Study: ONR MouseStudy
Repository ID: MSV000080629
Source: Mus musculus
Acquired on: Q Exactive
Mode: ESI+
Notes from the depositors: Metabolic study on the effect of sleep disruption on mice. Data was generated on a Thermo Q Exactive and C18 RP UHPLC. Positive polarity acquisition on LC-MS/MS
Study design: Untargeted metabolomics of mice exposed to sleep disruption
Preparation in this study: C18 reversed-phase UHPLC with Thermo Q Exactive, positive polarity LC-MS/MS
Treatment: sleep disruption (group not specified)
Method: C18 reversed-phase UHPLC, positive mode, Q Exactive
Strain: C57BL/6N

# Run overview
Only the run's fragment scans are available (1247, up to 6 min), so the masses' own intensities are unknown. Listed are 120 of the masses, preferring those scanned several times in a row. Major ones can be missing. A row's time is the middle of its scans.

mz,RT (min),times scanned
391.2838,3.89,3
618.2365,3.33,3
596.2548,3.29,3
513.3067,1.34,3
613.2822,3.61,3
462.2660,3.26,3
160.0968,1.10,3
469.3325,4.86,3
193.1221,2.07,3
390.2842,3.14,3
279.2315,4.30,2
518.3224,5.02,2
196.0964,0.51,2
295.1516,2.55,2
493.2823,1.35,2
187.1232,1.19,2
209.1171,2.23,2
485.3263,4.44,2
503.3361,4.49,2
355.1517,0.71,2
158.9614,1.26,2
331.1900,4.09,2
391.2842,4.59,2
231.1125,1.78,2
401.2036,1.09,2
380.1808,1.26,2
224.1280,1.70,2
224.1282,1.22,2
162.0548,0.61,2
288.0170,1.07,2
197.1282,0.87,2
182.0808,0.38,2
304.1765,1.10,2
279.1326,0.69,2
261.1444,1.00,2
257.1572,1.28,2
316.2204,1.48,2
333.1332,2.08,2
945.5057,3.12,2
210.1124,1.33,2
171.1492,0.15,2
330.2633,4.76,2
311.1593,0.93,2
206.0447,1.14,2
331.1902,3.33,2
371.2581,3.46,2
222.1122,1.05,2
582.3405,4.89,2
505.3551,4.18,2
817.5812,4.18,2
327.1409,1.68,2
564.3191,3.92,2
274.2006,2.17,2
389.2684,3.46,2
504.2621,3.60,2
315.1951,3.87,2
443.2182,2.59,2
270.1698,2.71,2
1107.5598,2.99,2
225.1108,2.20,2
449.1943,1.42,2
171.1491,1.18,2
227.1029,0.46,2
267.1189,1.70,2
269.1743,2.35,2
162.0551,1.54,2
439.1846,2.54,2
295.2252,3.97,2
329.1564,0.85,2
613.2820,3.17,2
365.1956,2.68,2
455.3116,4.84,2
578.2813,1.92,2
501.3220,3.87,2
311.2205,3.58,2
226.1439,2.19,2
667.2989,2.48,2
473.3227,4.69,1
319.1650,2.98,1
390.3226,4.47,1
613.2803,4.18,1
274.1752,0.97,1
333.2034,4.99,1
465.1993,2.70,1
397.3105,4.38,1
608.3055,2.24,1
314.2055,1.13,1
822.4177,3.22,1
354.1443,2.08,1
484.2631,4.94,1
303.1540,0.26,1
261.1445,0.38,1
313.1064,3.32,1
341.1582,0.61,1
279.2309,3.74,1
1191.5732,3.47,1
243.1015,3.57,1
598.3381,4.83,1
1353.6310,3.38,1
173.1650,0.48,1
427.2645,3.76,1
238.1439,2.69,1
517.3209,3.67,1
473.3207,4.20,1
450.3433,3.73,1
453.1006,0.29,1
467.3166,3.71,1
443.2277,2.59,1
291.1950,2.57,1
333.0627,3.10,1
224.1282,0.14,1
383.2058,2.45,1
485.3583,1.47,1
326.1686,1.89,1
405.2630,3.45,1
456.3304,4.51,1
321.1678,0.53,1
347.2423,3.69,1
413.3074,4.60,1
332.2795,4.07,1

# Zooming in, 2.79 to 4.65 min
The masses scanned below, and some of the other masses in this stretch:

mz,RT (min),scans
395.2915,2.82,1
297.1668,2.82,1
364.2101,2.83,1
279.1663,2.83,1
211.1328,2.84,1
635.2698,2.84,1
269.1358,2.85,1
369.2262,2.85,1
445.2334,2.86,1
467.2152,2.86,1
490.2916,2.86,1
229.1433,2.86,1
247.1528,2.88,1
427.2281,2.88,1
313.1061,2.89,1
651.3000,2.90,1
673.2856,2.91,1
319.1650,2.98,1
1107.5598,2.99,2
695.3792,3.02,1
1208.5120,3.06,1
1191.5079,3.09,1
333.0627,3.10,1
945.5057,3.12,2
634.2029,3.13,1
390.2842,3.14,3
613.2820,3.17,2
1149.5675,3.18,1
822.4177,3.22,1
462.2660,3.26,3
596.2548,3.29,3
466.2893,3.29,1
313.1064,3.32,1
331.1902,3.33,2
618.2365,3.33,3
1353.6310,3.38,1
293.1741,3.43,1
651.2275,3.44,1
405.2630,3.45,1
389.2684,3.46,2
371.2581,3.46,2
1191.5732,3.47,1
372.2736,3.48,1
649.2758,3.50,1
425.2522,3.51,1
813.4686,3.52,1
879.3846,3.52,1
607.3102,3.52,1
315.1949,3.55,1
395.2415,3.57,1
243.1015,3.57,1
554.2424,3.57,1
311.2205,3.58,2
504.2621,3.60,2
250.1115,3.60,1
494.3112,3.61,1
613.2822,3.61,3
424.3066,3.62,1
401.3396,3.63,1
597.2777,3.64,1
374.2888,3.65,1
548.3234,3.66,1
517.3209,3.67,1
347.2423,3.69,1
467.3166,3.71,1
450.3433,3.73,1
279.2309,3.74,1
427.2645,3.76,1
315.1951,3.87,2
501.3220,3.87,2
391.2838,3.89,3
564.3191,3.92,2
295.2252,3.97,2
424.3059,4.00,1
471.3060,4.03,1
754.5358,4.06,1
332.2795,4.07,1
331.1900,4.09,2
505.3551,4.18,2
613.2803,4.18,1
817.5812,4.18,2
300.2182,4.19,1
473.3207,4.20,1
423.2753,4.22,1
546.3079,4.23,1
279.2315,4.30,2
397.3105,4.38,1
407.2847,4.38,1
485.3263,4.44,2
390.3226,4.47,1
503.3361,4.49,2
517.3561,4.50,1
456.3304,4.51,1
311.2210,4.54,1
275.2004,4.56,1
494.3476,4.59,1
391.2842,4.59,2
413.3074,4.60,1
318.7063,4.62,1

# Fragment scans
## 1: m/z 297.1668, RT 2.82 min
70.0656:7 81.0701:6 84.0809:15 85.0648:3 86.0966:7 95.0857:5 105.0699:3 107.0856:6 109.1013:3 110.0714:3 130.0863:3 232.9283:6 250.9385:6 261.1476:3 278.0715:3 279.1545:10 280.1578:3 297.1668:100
Small ions: 109.1013 C8H13+, 107.0856 C8H11+, 105.0699 C8H9+, 95.0857 C7H11+, 86.0966 C5H12N+, 84.0809 C5H10N+, 81.0701 C6H9+, 70.0656 C4H8N+. No confident formula. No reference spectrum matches.

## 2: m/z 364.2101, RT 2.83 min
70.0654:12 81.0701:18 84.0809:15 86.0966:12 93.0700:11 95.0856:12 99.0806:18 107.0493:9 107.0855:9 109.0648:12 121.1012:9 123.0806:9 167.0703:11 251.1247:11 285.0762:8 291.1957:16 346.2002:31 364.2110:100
C18H31NNaO5+; most likely C18H31NO5 as [M+Na]+. No structure assigned. A better scan would help confirm this. Confidence 0.92.
Peak formulas, by exact mass: 70.0654 C4H8N+; 81.0701 C6H9+; 84.0809 C5H10N+; 86.0966 C5H12N+; 93.0700 C7H9+; 95.0856 C7H11+; 99.0806 C6H11O+; 107.0493 C7H7O+; 107.0855 C8H11+; 109.0648 C7H9O+; 123.0806 C8H11O+; 167.0703 C9H11O3+; 251.1247 C12H20NaO4+; 291.1957 C18H27O3+; 346.2002 C18H29NNaO4+; 364.2110 C18H31NNaO5+ (precursor)

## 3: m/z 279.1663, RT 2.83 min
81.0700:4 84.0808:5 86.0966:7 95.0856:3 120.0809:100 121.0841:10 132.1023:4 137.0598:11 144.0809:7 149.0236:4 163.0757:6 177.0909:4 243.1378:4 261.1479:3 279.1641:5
Small ions: 86.0966 C5H12N+, 84.0808 C5H10N+. Candidate ion formulas, none certain: C10H23N4O5+ 0.09. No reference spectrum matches.

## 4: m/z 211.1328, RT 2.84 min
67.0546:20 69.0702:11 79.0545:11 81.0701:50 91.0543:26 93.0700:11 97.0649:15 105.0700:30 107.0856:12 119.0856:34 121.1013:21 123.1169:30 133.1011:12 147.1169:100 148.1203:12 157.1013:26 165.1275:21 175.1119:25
A weak lead: FA 12:2;O2, C12H20O4, [M+H-H2O]+. Confidence 0.51.
Peak formulas, by exact mass: 67.0546 C5H7+; 69.0702 C5H9+; 79.0545 C6H7+; 81.0701 C6H9+; 91.0543 C7H7+; 93.0700 C7H9+; 97.0649 C6H9O+; 105.0700 C8H9+; 107.0856 C8H11+; 119.0856 C9H11+; 123.1169 C9H15+; 133.1011 C10H13+; 147.1169 C11H15+; 157.1013 C12H13+; 165.1275 C11H17O+; 175.1119 C12H15O+

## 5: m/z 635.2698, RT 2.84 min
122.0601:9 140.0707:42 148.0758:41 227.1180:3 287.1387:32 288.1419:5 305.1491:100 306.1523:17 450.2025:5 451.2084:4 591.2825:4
C33H39N4O9+; most likely C33H38N4O9 as [M+H]+. No structure assigned. A better scan would help confirm this. Confidence 0.82.
Peak formulas, by exact mass: 122.0601 C7H8NO+; 140.0707 C7H10NO2+; 148.0758 C9H10NO+; 287.1387 C16H19N2O3+; 305.1491 C16H21N2O4+; 450.2025 C25H28N3O5+

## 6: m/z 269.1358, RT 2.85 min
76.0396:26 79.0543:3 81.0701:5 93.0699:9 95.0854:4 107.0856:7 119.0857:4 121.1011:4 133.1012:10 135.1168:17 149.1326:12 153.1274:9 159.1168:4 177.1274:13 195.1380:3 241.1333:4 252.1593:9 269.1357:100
Best ion formula, uncertain: C12H22NaO5+. Confidence 0.50.
Peak formulas, by exact mass: 79.0543 C6H7+; 81.0701 C6H9+; 93.0699 C7H9+; 95.0854 C7H11+; 107.0856 C8H11+; 119.0857 C9H11+; 133.1012 C10H13+; 135.1168 C10H15+; 149.1326 C11H17+; 153.1274 C10H17O+; 177.1274 C12H17O+; 195.1380 C12H19O2+; 269.1357 C12H22NaO5+ (precursor)

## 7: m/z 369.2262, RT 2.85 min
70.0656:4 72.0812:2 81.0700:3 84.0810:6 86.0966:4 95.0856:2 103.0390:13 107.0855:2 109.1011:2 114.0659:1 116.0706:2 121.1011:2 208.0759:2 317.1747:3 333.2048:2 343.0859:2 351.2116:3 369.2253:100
Neutral losses: 2 H2O to 333.2048. Small ions: 116.0706 C5H10NO2+, 114.0659 C4H8N3O+, 109.1011 C8H13+, 107.0855 C8H11+, 103.0390 C4H7O3+, 95.0856 C7H11+, 86.0966 C5H12N+, 84.0810 C5H10N+, 81.0700 C6H9+, 72.0812 C4H10N+, 70.0656 C4H8N+. No confident formula. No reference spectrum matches.

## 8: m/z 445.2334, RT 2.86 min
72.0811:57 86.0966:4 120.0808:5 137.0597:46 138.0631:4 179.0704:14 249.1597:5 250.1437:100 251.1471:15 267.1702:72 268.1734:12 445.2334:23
[M+H]+ of C24H32N2O6; best candidate, uncertain: JBIR-94, COc1cc(CCC(=O)NCCCCNC(=O)CCc2ccc(O)c(OC)c2)ccc1O. Confidence 0.70.
Peak formulas, by exact mass: 72.0811 C4H10N+; 120.0808 C8H10N+; 137.0597 C8H9O2+; 179.0704 C10H11O3+; 249.1597 C14H21N2O2+; 250.1437 C14H20NO3+; 267.1702 C14H23N2O3+; 445.2334 C24H33N2O6+ (precursor)
Structure candidates for C24H32N2O6 [M+H]+, most likely first: 70% JBIR-94, COc1cc(CCC(=O)NCCCCNC(=O)CCc2ccc(O)c(OC)c2)ccc1O; 30% not listed

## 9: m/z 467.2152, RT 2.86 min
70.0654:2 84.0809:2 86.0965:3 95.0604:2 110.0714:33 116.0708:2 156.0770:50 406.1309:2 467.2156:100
Comes out with scan 8, and the two masses fit one molecule, C24H32N2O6, as [M+H]+ there and [M+Na]+ here. That would make the ion C24H32N2NaO6+.

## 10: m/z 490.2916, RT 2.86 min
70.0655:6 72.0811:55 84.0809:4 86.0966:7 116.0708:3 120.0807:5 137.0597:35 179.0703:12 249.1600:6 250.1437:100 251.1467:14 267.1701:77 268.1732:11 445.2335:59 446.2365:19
Best ion formula, uncertain: C26H40N3O6+. Confidence 0.55.
Peak formulas, by exact mass: 70.0655 C4H8N+; 72.0811 C4H10N+; 84.0809 C5H10N+; 86.0966 C5H12N+; 120.0807 C8H10N+; 137.0597 C8H9O2+; 179.0703 C10H11O3+; 249.1600 C14H21N2O2+; 250.1437 C14H20NO3+; 267.1701 C14H23N2O3+; 445.2335 C24H33N2O6+

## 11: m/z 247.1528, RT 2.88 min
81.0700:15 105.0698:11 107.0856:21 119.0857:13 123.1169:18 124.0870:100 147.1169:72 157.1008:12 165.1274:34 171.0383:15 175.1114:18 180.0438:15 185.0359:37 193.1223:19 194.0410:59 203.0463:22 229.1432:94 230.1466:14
C12H23O5+; most likely C12H22O5 as [M+H]+. No structure assigned. Confidence 0.82.
Peak formulas, by exact mass: 81.0700 C6H9+; 105.0698 C8H9+; 107.0856 C8H11+; 119.0857 C9H11+; 123.1169 C9H15+; 147.1169 C11H15+; 157.1008 C12H13+; 165.1274 C11H17O+; 175.1114 C12H15O+; 193.1223 C12H17O2+; 229.1432 C12H21O4+

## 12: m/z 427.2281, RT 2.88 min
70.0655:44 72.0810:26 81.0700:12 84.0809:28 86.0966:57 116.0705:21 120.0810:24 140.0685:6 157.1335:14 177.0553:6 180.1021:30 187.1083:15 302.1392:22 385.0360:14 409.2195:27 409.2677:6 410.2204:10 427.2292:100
Best ion formula, uncertain: C18H31N6O6+. The call may need more than this one scan. Confidence 0.57.
Peak formulas, by exact mass: 70.0655 C4H8N+; 72.0810 C4H10N+; 81.0700 C6H9+; 84.0809 C5H10N+; 86.0966 C5H12N+; 116.0705 C5H10NO2+; 120.0810 C8H10N+; 140.0685 C5H8N4O+•; 157.1335 C8H17N2O+; 177.0553 C10H9O3+; 180.1021 C10H14NO2+; 187.1083 C8H15N2O3+; 409.2195 C18H29N6O5+; 427.2292 C18H31N6O6+ (precursor)

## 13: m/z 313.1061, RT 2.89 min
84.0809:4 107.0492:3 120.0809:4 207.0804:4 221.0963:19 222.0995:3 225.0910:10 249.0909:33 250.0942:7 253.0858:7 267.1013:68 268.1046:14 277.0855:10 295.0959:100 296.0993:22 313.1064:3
C18H17O5+; most likely C18H16O5 as [M+H]+. No structure assigned. Confidence 0.89.
Peak formulas, by exact mass: 221.0963 C16H13O+; 225.0910 C15H13O2+; 249.0909 C17H13O2+; 253.0858 C16H13O3+; 267.1013 C17H15O3+; 277.0855 C18H13O3+; 295.0959 C18H15O4+; 313.1064 C18H17O5+ (precursor)

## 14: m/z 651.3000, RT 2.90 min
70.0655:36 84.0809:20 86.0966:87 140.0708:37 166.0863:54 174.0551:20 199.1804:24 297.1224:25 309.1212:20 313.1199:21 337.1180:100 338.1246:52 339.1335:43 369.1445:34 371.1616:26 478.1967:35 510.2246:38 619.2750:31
C34H43N4O9+; most likely C34H42N4O9 as [M+H]+. No structure assigned. Confidence 0.86.
Peak formulas, by exact mass: 70.0655 C4H8N+; 84.0809 C5H10N+; 86.0966 C5H12N+; 140.0708 C7H10NO2+; 166.0863 C9H12NO2+; 174.0551 C10H8NO2+; 199.1804 C11H23N2O+; 297.1224 C17H17N2O3+; 313.1199 C17H17N2O4+; 337.1180 C19H17N2O4+; 338.1246 C16H20NO7+; 339.1335 C19H19N2O4+; 369.1445 C20H21N2O5+; 371.1616 C20H23N2O5+; 478.1967 C26H28N3O6+; 619.2750 C33H39N4O8+

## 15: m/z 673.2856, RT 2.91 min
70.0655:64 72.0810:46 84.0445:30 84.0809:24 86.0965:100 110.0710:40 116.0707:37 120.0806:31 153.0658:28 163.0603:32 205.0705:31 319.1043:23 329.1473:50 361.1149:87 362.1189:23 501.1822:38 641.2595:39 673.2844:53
Comes out with scan 14, and together they fit one molecule, C34H42N4O9, as [M+H]+ there and [M+Na]+ here. The ion is then C34H42N4NaO9+.
Peak formulas, by exact mass: 70.0655 C4H8N+; 72.0810 C4H10N+; 84.0445 C4H6NO+; 84.0809 C5H10N+; 86.0965 C5H12N+; 110.0710 C5H8N3+; 116.0707 C5H10NO2+; 120.0806 C8H10N+; 153.0658 C7H9N2O2+; 163.0603 C6H11O5+; 641.2595 C33H38N4NaO8+; 673.2844 C34H42N4NaO9+ (precursor)

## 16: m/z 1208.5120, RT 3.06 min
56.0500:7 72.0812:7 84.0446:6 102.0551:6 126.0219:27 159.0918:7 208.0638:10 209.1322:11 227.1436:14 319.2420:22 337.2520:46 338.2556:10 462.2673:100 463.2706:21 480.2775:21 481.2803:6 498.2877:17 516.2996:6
Small ions: 159.0918 C10H11N2+, 102.0551 C4H8NO2+, 84.0446 C4H6NO+, 72.0812 C4H10N+, 56.0500 C3H6N+. No confident formula. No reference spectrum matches.

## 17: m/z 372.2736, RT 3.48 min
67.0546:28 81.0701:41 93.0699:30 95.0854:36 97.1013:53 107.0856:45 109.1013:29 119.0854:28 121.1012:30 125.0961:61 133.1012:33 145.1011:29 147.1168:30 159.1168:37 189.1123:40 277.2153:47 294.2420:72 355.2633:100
The ion is C20H38NO5+. Confidence 0.98.
Peak formulas, by exact mass: 67.0546 C5H7+; 81.0701 C6H9+; 93.0699 C7H9+; 95.0854 C7H11+; 97.1013 C7H13+; 107.0856 C8H11+; 109.1013 C8H13+; 119.0854 C9H11+; 125.0961 C8H13O+; 133.1012 C10H13+; 145.1011 C11H13+; 147.1168 C11H15+; 159.1168 C12H15+; 189.1123 C9H17O4+; 277.2153 C18H29O2+; 294.2420 C18H32NO2+

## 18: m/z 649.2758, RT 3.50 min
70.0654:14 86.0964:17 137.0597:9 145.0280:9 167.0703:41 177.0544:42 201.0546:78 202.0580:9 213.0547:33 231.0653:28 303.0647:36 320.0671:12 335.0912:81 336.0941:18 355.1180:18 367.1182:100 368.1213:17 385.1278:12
C35H41N2O10+; most likely C35H40N2O10 as [M+H]+. No structure assigned. Confidence 0.85.
Peak formulas, by exact mass: 70.0654 C4H8N+; 86.0964 C5H12N+; 137.0597 C8H9O2+; 145.0280 C9H5O2+; 167.0703 C9H11O3+; 177.0544 C10H9O3+; 201.0546 C12H9O3+; 213.0547 C13H9O3+; 231.0653 C13H11O4+; 303.0647 C19H11O4+; 320.0671 C19H12O5+•; 335.0912 C20H15O5+; 355.1180 C20H19O6+; 367.1182 C21H19O6+; 385.1278 C21H21O7+
Structure candidates for C35H40N2O10 [M+H]+, most likely first: 10% COc1cc(C=CC(=O)NCCCCNC(=O)C=Cc2cc(OC)c3c(c2)C(CO)C(c2cc(OC)c(O)c(OC)c2)O3)ccc1O (in silico); 90% not listed

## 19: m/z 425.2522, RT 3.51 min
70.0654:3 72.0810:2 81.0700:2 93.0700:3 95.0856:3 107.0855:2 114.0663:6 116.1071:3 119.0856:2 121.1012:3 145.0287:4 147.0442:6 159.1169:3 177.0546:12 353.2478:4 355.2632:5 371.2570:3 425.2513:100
Small ions: 159.1169 C12H15+, 119.0856 C9H11+, 107.0855 C8H11+, 95.0856 C7H11+, 93.0700 C7H9+, 81.0700 C6H9+, 72.0810 C4H10N+, 70.0654 C4H8N+. No confident formula. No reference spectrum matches.

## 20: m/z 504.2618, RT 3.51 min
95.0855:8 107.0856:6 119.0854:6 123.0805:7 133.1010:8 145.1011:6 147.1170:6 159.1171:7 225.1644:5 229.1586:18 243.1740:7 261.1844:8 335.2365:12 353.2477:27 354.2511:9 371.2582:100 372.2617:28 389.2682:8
The ion is C24H42NO8S+.

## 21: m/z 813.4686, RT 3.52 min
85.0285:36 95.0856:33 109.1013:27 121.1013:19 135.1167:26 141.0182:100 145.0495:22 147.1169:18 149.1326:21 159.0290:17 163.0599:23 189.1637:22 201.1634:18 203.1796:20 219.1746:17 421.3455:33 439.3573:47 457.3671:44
Small ions: 149.1326 C11H17+, 147.1169 C11H15+, 135.1167 C10H15+, 109.1013 C8H13+, 95.0856 C7H11+, 85.0285 C4H5O2+. No confident formula. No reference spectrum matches.

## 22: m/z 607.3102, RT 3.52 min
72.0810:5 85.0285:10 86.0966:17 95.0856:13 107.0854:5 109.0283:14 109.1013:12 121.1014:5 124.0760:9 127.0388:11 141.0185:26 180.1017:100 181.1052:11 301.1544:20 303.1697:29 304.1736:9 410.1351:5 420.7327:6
C33H43N4O7+; most likely C33H42N4O7 as [M+H]+. No structure assigned. A better scan would help confirm this. Confidence 0.82.
Peak formulas, by exact mass: 72.0810 C4H10N+; 85.0285 C4H5O2+; 86.0966 C5H12N+; 95.0856 C7H11+; 107.0854 C8H11+; 109.0283 C6H5O2+; 109.1013 C8H13+; 124.0760 C7H10NO+; 127.0388 C6H7O3+; 141.0185 C6H5O4+; 180.1017 C10H14NO2+; 301.1544 C17H21N2O3+; 303.1697 C17H23N2O3+; 410.1351 C21H20N3O6+

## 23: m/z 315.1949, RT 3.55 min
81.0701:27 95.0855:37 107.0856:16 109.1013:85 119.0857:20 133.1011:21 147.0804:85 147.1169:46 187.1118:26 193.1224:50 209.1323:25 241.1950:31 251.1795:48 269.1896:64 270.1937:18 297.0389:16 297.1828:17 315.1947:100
Neutral losses: CH2O2 to 269.1896, CH2O2 + H2O to 251.1795, C2H2O3 to 241.1950. Small ions: 147.1169 C11H15+, 133.1011 C10H13+, 119.0857 C9H11+, 109.1013 C8H13+, 107.0856 C8H11+, 95.0855 C7H11+, 81.0701 C6H9+. No confident formula. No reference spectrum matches.

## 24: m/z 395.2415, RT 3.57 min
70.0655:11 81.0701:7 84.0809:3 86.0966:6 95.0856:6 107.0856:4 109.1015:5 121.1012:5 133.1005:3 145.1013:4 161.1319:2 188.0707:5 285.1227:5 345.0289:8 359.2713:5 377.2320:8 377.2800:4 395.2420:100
Neutral losses: H2O to 377.2320. Small ions: 161.1319 C12H17+, 145.1013 C11H13+, 133.1005 C10H13+, 109.1015 C8H13+, 107.0856 C8H11+, 95.0856 C7H11+, 86.0966 C5H12N+, 84.0809 C5H10N+, 81.0701 C6H9+, 70.0655 C4H8N+. No confident formula. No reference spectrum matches.

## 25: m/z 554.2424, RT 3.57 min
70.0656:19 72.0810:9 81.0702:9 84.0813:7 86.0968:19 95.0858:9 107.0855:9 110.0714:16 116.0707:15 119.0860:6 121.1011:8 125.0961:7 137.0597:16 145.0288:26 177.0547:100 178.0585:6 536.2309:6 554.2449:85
Small ions: 119.0860 C9H11+, 116.0707 C5H10NO2+, 107.0855 C8H11+, 95.0858 C7H11+, 86.0968 C5H12N+, 84.0813 C5H10N+, 81.0702 C6H9+, 72.0810 C4H10N+, 70.0656 C4H8N+. No confident formula. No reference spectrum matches.

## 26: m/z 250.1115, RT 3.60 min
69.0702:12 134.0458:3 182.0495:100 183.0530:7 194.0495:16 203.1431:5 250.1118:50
[M+H]+ of C11H15N5S; best candidate, uncertain: N-(3-methylbut-2-enyl)-2-methylsulfanyl-7H-purin-6-amine, CSc1nc(NCC=C(C)C)c2[nH]cnc2n1. Confidence 0.67.
Peak formulas, by exact mass: 69.0702 C5H9+; 182.0495 C6H8N5S+; 194.0495 C7H8N5S+; 250.1118 C11H16N5S+ (precursor)
Structure candidates for C11H15N5S [M+H]+, most likely first: 67% N-(3-methylbut-2-enyl)-2-methylsulfanyl-7H-purin-6-amine, CSc1nc(NCC=C(C)C)c2[nH]cnc2n1; 33% not listed

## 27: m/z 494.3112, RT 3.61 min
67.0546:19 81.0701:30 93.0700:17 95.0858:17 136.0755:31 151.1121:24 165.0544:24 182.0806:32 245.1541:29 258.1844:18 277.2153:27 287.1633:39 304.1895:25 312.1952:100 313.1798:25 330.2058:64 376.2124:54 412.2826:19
C27H44NO7+; most likely C27H43NO7 as [M+H]+. No structure assigned. A better scan would help confirm this. Confidence 0.81.
Peak formulas, by exact mass: 67.0546 C5H7+; 81.0701 C6H9+; 93.0700 C7H9+; 95.0858 C7H11+; 136.0755 C8H10NO+; 151.1121 C10H15O+; 165.0544 C9H9O3+; 182.0806 C9H12NO3+; 245.1541 C16H21O2+; 258.1844 C17H24NO+; 277.2153 C18H29O2+; 287.1633 C18H23O3+; 304.1895 C18H26NO3+; 312.1952 C17H28O5+•; 330.2058 C20H28NO3+; 376.2124 C21H30NO5+

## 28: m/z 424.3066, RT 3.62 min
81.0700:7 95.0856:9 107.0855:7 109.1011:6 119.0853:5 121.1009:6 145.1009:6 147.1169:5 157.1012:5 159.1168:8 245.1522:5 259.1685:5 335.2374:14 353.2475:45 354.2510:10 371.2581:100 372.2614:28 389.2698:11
Tentatively CC(CCC(=O)O)C1CCC2C3C(=O)C(O)C4CC(O)CCC4(C)C3CCC12C or a related isomer (C24H38O5, [M+NH4]+). A better scan would help confirm this. Confidence 0.70.
Peak formulas, by exact mass: 81.0700 C6H9+; 95.0856 C7H11+; 107.0855 C8H11+; 109.1011 C8H13+; 119.0853 C9H11+; 145.1009 C11H13+; 147.1169 C11H15+; 157.1012 C12H13+; 159.1168 C12H15+; 335.2374 C24H31O+; 353.2475 C24H33O2+; 371.2581 C24H35O3+; 389.2698 C24H37O4+
Structure candidates for C24H38O5 [M+NH4]+, most likely first: 13% CC(CCC(=O)O)C1CCC2C3C(=O)C(O)C4CC(O)CCC4(C)C3CCC12C; 87% not listed

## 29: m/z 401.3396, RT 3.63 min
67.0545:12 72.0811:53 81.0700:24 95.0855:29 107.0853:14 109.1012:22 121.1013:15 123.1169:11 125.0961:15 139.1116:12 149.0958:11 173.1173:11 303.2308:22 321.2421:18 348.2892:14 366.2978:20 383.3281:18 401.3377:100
Neutral losses: H2O to 383.3281. Small ions: 123.1169 C9H15+, 109.1012 C8H13+, 107.0853 C8H11+, 95.0855 C7H11+, 81.0700 C6H9+, 72.0811 C4H10N+, 67.0545 C5H7+. Candidate ion formulas, none certain: C22H45N2O4+ 0.13. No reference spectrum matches.

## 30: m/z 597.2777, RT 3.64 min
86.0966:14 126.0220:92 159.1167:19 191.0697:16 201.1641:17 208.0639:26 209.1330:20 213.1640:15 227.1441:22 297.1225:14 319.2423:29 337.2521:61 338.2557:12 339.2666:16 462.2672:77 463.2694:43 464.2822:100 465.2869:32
Small ions: 159.1167 C12H15+, 86.0966 C5H12N+. No confident formula. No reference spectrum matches.

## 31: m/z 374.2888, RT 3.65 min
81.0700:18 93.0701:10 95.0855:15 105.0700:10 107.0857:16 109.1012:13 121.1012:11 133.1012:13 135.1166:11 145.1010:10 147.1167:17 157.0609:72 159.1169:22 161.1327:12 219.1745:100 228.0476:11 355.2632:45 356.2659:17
Best ion formula, uncertain: C20H40NO5+. A better scan would help confirm this. Much of the strong signal is not assigned to this ion.

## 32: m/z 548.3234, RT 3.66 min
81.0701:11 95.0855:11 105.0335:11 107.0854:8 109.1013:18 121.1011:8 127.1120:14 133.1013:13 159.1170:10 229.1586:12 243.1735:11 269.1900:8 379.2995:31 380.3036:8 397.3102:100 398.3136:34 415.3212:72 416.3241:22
C27H50NO8S+; most likely C27H46O8S as [M+NH4]+. No structure assigned.

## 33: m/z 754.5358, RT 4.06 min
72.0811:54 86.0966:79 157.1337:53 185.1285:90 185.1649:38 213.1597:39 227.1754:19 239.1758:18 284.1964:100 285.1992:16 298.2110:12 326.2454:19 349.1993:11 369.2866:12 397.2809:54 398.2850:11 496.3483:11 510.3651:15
Small ions: 86.0966 C5H12N+, 72.0811 C4H10N+. No confident formula. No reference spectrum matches.

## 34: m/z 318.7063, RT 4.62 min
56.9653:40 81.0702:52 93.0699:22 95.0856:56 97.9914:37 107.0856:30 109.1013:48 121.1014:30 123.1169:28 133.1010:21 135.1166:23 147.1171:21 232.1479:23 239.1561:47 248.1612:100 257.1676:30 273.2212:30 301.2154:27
Small ions: 109.1013 C8H13+, 107.0856 C8H11+, 95.0856 C7H11+, 93.0699 C7H9+, 81.0702 C6H9+. No confident formula. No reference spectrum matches.

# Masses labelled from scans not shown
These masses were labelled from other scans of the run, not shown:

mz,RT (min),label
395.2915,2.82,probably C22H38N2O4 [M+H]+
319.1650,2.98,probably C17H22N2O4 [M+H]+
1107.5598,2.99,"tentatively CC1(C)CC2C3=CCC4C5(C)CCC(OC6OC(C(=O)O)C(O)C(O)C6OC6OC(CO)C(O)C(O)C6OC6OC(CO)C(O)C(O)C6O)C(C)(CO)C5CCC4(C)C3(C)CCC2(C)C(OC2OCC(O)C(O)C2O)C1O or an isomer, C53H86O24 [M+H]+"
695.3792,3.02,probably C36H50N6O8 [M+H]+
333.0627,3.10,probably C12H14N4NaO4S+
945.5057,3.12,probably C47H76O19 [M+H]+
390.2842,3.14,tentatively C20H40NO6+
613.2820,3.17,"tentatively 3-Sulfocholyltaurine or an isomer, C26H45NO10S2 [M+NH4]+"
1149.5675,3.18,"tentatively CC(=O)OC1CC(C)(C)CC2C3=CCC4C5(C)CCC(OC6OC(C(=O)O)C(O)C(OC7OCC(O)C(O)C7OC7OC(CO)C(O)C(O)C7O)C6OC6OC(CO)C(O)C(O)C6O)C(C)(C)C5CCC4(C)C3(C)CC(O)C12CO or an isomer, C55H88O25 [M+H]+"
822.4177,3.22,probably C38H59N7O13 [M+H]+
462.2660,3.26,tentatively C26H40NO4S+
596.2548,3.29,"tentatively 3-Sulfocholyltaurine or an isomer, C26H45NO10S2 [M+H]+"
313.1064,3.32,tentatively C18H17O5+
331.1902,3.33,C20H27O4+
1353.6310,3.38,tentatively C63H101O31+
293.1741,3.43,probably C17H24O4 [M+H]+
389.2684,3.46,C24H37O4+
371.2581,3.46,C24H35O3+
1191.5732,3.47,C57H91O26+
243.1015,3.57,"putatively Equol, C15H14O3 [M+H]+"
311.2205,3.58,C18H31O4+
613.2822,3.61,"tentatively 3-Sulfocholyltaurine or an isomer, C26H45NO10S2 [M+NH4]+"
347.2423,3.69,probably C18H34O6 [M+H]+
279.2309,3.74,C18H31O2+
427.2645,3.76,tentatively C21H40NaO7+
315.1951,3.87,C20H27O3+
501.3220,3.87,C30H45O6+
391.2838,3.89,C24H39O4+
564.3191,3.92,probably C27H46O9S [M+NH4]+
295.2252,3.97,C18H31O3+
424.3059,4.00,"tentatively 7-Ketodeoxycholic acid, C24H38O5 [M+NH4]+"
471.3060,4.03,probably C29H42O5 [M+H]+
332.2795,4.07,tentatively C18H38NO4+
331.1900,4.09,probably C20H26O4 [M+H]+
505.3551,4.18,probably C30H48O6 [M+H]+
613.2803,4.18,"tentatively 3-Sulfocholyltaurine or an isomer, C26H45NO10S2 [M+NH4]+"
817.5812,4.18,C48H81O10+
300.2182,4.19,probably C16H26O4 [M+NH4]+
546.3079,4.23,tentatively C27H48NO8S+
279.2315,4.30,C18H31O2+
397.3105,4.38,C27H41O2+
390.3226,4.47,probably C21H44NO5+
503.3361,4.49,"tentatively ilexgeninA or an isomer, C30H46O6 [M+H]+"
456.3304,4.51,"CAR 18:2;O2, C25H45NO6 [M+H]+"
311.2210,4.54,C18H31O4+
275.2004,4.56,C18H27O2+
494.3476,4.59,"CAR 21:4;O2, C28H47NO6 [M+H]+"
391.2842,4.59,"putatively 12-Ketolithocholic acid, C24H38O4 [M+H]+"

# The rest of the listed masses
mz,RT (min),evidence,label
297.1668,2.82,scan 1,not assigned
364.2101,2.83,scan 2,probably C18H31NO5 [M+Na]+
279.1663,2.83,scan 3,not assigned
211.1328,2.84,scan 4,"tentatively FA 12:2;O2, C12H20O4 [M+H-H2O]+"
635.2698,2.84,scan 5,probably C33H38N4O9 [M+H]+
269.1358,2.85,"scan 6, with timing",probably [M+Na]+ of the molecule that gives 247.1528 (C12H22O5)
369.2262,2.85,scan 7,not assigned
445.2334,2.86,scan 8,"tentatively JBIR-94, C24H32N2O6 [M+H]+"
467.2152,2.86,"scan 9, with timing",probably [M+Na]+ of the molecule that gives 445.2334 (tentatively JBIR-94)
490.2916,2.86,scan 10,tentatively C26H40N3O6+
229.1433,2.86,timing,probably [M+H]+ of the molecule that gives 211.1328 (tentatively FA 12:2;O2)
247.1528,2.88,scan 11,probably C12H22O5 [M+H]+
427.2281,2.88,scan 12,tentatively C18H31N6O6+
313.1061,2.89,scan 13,probably C18H16O5 [M+H]+
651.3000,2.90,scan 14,probably C34H42N4O9 [M+H]+
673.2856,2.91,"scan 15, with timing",probably [M+Na]+ of the molecule that gives 651.3000 (C34H42N4O9)
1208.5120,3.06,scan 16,not assigned
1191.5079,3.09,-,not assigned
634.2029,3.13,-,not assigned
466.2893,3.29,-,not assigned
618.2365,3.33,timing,probably [M+Na]+ of the molecule that gives 596.2548 (tentatively 3-Sulfocholyltaurine or an isomer)
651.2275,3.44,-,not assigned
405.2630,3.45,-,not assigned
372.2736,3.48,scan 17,C20H38NO5+
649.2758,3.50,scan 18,probably C35H40N2O10 [M+H]+
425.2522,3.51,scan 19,not assigned
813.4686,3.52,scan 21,not assigned
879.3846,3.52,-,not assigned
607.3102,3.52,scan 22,probably C33H42N4O7 [M+H]+
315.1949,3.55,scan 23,not assigned
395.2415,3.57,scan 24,not assigned
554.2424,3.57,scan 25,not assigned
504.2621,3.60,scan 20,probably C24H42NO8S+
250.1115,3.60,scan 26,"tentatively N-(3-methylbut-2-enyl)-2-methylsulfanyl-7H-purin-6-amine, C11H15N5S [M+H]+"
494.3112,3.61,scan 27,probably C27H43NO7 [M+H]+
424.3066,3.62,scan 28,"tentatively CC(CCC(=O)O)C1CCC2C3C(=O)C(O)C4CC(O)CCC4(C)C3CCC12C or an isomer, C24H38O5 [M+NH4]+"
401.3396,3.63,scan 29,not assigned
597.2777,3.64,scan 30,not assigned
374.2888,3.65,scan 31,tentatively C20H40NO5+ (the spectrum may be mixed)
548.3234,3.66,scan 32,probably C27H46O8S [M+NH4]+
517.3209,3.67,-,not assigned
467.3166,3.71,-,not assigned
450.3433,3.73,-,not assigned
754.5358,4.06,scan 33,not assigned
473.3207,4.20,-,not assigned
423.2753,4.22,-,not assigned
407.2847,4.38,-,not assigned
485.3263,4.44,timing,probably [M+H-H2O]+ of the molecule that gives 503.3361 (tentatively ilexgeninA or an isomer)
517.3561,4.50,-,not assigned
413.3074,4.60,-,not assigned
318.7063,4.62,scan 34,not assigned

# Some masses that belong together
- At 2.84 min, 2 masses probably come from one molecule, tentatively FA 12:2;O2 (C12H20O4): 211.1328 [M+H-H2O]+ and 229.1433 [M+H]+.
- At 2.86 min, 2 masses probably come from one molecule, tentatively JBIR-94 (C24H32N2O6): 445.2334 [M+H]+ and 467.2152 [M+Na]+.
- At 2.88 min, 2 masses probably come from one molecule, C12H22O5: 247.1528 [M+H]+ and 269.1358 [M+Na]+.
- At 2.90 min, 2 masses probably come from one molecule, C34H42N4O9: 651.3000 [M+H]+ and 673.2856 [M+Na]+.
- At 3.29 min, 2 masses probably come from one molecule, tentatively 3-Sulfocholyltaurine or an isomer (C26H45NO10S2): 596.2548 [M+H]+ and 618.2365 [M+Na]+.
- At 4.49 min, 2 masses probably come from one molecule, tentatively ilexgeninA or an isomer (C30H46O6): 503.3361 [M+H]+ and 485.3263 [M+H-H2O]+.